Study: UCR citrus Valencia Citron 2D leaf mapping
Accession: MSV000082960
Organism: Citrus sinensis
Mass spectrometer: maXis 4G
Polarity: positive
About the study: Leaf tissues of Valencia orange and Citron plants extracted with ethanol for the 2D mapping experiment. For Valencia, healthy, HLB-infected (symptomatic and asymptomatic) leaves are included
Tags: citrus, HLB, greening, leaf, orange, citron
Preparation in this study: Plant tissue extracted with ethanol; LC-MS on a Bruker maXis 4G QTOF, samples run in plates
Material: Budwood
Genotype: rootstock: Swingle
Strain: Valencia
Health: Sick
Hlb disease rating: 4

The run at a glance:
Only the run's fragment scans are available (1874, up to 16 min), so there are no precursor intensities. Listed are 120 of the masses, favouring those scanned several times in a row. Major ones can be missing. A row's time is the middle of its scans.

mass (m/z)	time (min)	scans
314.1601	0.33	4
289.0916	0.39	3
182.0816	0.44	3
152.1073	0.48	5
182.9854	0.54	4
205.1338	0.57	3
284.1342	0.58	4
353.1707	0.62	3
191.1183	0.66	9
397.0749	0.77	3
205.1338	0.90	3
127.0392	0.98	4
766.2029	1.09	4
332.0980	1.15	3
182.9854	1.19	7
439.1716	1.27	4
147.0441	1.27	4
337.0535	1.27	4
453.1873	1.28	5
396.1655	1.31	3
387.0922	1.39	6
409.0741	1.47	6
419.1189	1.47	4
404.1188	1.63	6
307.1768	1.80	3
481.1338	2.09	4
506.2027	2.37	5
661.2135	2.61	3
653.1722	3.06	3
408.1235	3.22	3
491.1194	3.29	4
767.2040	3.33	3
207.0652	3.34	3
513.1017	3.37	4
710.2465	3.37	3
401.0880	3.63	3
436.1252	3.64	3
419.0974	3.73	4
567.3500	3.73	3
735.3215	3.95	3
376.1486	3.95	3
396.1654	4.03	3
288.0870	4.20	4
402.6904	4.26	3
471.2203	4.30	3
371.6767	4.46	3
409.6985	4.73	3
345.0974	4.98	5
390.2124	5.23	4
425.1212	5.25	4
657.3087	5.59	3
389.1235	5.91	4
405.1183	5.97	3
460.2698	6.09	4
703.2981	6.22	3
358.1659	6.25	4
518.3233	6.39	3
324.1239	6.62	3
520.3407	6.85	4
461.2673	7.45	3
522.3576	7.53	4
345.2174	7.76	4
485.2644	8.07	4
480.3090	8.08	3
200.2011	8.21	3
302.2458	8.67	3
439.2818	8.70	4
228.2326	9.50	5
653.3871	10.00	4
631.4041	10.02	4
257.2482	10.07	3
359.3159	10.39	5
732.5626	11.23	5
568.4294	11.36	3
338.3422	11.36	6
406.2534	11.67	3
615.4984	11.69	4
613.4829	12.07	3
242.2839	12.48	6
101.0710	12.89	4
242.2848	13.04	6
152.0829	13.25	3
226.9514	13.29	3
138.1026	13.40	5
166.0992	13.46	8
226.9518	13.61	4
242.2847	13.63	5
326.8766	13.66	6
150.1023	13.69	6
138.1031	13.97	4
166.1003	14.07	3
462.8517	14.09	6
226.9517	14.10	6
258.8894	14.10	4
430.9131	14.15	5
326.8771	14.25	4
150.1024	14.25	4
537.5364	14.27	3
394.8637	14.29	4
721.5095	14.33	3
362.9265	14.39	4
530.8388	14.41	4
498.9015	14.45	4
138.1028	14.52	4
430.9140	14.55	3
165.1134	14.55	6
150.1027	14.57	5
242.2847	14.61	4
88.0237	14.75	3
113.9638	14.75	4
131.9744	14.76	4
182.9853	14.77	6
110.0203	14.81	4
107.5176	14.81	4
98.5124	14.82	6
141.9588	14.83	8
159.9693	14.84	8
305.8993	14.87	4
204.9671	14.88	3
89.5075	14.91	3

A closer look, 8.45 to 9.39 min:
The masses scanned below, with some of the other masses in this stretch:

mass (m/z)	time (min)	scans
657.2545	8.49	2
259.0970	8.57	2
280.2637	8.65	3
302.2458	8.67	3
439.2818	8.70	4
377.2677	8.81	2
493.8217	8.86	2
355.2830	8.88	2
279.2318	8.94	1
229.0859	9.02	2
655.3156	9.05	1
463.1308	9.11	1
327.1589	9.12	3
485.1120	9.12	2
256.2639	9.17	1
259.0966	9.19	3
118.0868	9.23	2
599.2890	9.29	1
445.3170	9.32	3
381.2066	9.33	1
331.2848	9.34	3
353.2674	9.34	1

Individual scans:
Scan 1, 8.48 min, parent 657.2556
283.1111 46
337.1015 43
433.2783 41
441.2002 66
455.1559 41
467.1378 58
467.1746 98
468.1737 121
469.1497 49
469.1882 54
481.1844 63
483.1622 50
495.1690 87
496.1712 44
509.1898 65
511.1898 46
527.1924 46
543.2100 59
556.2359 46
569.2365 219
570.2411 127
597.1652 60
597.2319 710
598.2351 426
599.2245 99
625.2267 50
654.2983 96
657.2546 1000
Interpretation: Ion formula probably C35H37N4O9+. This ion alone may not settle the call.

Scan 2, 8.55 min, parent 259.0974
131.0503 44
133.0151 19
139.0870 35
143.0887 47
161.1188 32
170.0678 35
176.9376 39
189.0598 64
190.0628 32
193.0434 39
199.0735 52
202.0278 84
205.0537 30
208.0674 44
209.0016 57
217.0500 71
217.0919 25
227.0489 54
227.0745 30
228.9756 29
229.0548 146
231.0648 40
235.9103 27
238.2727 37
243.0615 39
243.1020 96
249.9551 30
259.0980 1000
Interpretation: Ion formula probably C15H15O4+.

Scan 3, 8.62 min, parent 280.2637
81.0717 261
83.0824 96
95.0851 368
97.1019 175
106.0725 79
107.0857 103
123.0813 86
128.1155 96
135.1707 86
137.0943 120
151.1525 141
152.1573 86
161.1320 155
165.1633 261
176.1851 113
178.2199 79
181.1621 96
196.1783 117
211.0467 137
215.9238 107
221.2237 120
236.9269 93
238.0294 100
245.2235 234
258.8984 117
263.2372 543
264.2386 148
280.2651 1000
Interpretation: Tentatively the lipid FA 18:2 amide (C18H33NO, [M+H]+).

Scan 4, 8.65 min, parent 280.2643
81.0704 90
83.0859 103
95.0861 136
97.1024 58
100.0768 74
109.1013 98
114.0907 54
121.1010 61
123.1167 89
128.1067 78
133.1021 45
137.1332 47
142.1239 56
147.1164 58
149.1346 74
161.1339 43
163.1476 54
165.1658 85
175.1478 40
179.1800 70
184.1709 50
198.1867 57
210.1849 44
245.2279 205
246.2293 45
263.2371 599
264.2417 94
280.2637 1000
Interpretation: Tentatively the lipid FA 18:2 amide (C18H33NO, [M+H]+). (p = 0.57).
Annotated peaks:
280.2637: precursor
263.2371: C18H31O+ (loss of NH3)
245.2279: C18H29+ (loss of H2O + NH3)
210.1849: C13H24NO+ (loss of C5H10)
179.1800: C13H23+
163.1476: C12H19+
147.1164: C11H15+
137.1332: C10H17+
133.1021: C10H13+
128.1067: C7H14NO+
123.1167: C9H15+
121.1010: C9H13+
114.0907: C6H12NO+
109.1013: C8H13+
95.0861: C7H11+
83.0859: C6H11+
81.0704: C6H9+

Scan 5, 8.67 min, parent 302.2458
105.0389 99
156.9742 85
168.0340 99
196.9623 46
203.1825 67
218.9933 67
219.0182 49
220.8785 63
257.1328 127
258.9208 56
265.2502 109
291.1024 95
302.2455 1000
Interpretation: Elutes with scan 3, and the two masses fit one molecule, C18H33NO, as [M+H]+ there and [M+Na]+ here. That would make the ion C18H33NNaO+.

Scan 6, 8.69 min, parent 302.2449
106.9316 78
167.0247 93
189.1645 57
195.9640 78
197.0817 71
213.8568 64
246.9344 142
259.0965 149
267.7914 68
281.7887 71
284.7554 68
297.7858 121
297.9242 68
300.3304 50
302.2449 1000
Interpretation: Comes out with scan 3, and together they fit one molecule, C18H33NO, as [M+H]+ there and [M+Na]+ here. The ion is then C18H33NNaO+.

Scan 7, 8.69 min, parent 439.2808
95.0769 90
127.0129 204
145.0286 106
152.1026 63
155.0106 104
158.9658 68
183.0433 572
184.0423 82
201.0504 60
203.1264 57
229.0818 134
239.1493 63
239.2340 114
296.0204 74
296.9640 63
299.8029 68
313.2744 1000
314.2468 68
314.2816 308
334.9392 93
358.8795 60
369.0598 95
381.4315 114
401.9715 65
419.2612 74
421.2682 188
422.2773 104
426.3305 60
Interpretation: Ion formula probably C23H39N2O6+. (p = 0.58).
Annotated peaks:
422.2773: C23H38N2O5+•
421.2682: C23H37N2O5+ (loss of H2O)
314.2468: C21H32NO+
313.2744: C19H37O3+
239.1493: C10H23O6+
229.0818: C9H13N2O5+
201.0504: C7H9N2O5+
183.0433: C12H7O2+
145.0286: C9H5O2+

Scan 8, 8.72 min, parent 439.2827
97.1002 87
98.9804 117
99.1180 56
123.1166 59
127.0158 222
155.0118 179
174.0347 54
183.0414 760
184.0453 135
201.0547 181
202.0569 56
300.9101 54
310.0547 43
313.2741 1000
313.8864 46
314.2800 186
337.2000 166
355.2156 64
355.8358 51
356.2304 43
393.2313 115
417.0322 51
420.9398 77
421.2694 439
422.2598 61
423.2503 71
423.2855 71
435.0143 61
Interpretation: Ion C21H44O7P+, likely [M+H]+ of C21H43O7P; structure open. A better scan would help confirm this. (p = 0.70).
Annotated peaks:
423.2503: C20H40O7P+ (loss of CH4)
313.2741: C19H37O3+
183.0414: C5H12O5P+
127.0158: C2H8O4P+
123.1166: C9H15+
Possible structures for C21H43O7P [M+H]+ (probability):
CCCCCCCCCCCCCCCC(=O)OCC(O)COP(=O)(O)OCC: 0.27
CCCCCCCCCCCCCCCC(=O)OCC(O)COP(=O)(OC)OC: 0.14
other: 0.59

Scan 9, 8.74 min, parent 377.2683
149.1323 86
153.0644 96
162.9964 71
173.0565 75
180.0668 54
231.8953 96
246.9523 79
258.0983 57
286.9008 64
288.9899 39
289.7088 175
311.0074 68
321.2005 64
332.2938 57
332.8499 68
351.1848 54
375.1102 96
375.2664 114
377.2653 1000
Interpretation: Ion formula probably C21H38NaO4+. This ion alone may not settle the call.

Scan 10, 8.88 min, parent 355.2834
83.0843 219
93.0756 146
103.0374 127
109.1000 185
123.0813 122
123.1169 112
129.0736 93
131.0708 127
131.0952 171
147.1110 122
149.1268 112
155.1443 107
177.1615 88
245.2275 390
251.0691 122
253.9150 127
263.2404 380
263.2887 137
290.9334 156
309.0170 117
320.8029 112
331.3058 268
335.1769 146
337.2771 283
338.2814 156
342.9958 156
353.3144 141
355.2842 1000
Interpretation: Ion formula probably C21H39O4+.

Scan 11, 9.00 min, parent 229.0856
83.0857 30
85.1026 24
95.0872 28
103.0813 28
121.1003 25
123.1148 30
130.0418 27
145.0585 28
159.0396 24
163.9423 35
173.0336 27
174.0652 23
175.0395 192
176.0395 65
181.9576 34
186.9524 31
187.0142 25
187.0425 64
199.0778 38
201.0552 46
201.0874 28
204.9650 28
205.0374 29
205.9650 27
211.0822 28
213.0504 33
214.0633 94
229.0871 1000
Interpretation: The ion is C14H13O3+.

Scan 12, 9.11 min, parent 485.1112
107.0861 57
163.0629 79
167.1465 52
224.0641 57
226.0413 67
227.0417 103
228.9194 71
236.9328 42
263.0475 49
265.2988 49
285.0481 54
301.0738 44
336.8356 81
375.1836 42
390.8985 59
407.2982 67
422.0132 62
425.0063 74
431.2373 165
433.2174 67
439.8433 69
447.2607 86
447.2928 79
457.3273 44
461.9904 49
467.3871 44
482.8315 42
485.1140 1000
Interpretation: Ion formula probably C23H21F3N2NaO3S+. This ion alone may not settle the call.

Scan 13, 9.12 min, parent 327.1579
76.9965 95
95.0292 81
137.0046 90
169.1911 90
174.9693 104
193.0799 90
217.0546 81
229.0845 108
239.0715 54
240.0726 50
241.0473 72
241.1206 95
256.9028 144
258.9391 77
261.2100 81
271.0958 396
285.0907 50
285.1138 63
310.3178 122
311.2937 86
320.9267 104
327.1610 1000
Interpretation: Ion formula probably C20H23O4+. A better scan would help confirm this.

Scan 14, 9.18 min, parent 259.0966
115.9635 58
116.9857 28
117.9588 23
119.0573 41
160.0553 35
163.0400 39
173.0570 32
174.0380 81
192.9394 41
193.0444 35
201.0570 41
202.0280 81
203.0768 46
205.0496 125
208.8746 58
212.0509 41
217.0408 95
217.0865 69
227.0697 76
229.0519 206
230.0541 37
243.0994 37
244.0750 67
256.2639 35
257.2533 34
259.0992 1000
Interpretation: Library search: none. No confident formula. Mass differences fit CH4O to 227.0697, C2H2O to 217.0865.

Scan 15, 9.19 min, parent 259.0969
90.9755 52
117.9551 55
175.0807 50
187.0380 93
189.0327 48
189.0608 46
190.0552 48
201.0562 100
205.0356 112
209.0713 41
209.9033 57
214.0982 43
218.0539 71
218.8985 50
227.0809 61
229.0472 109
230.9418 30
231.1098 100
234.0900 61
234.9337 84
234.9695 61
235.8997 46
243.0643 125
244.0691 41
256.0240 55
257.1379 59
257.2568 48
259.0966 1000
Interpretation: Ion formula probably C15H15O4+.

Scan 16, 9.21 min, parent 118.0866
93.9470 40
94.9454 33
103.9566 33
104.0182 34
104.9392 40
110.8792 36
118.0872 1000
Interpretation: Ion formula probably C5H12NO2+.

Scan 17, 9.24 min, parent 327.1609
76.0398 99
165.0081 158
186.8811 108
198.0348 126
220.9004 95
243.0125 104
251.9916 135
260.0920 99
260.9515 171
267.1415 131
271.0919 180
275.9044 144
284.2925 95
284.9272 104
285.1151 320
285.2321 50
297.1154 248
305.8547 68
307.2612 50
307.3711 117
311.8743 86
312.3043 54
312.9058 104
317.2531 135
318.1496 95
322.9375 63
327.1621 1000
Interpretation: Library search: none. No confident formula. Mass differences fit C3H6 to 285.1151. Low-mass fragments fit 76.0398 C2H6NO2+.

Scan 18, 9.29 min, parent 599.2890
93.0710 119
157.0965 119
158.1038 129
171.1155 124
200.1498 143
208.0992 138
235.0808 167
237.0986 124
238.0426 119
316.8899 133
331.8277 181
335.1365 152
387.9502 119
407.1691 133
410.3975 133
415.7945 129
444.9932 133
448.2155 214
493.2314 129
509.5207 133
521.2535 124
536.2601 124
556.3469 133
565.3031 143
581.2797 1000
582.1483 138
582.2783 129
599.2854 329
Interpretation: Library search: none. No confident formula. Mass differences fit H2O to 581.2797, H2S to 565.3031.

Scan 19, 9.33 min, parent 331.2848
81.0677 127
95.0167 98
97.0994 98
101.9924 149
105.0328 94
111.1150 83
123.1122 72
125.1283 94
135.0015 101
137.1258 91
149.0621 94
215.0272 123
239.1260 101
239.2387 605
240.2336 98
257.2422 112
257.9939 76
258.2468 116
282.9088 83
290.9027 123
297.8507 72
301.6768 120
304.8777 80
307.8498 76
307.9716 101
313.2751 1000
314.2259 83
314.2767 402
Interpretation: Tentatively the lipid MG 16:0 (C19H38O4, [M+H]+).

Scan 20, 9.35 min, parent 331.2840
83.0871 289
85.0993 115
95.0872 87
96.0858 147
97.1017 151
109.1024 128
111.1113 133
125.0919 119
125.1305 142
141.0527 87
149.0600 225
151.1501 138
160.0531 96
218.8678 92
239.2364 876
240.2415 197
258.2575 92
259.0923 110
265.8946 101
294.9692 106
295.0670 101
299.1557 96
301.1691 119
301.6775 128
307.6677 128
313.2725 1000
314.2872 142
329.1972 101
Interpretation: Ion C19H39O4+, likely [M+H]+ of C19H38O4; structure open.

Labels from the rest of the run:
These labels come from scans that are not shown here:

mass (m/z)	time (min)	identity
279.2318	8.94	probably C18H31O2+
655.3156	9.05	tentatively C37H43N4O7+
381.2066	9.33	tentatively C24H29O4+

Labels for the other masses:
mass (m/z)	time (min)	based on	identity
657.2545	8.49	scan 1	tentatively C35H37N4O9+
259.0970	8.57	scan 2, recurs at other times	tentatively C15H15O4+ (perhaps background, or a peak's tail)
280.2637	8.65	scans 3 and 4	tentatively FA 18:2 amide, C18H33NO [M+H]+
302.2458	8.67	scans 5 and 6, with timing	probably [M+Na]+ of the molecule that gives 280.2637 (tentatively FA 18:2 amide)
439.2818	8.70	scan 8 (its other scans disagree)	probably C21H43O7P [M+H]+
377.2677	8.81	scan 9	tentatively C21H38NaO4+
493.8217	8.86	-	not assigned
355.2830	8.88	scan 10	tentatively C21H39O4+
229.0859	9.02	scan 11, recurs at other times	probably C14H13O3+ (perhaps background, or a peak's tail)
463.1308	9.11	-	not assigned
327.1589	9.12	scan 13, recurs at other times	tentatively C20H23O4+ (perhaps background, or a peak's tail)
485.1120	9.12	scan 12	tentatively C23H21F3N2NaO3S+
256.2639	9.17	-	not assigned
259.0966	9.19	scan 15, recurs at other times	tentatively C15H15O4+ (perhaps background, or a peak's tail)
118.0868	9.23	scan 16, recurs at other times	tentatively C5H12NO2+ (perhaps background, or a peak's tail)
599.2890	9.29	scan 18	not assigned
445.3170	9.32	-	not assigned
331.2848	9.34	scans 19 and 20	tentatively MG 16:0, C19H38O4 [M+H]+
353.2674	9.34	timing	probably [M+Na]+ of the molecule that gives 331.2848 (tentatively MG 16:0)

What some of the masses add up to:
- At 8.65 min, 2 masses probably come from one molecule, tentatively FA 18:2 amide (C18H33NO): 280.2637 [M+H]+ and 302.2458 [M+Na]+.
- At 9.34 min, 2 masses probably come from one molecule, tentatively MG 16:0 (C19H38O4): 331.2848 [M+H]+ and 353.2674 [M+Na]+.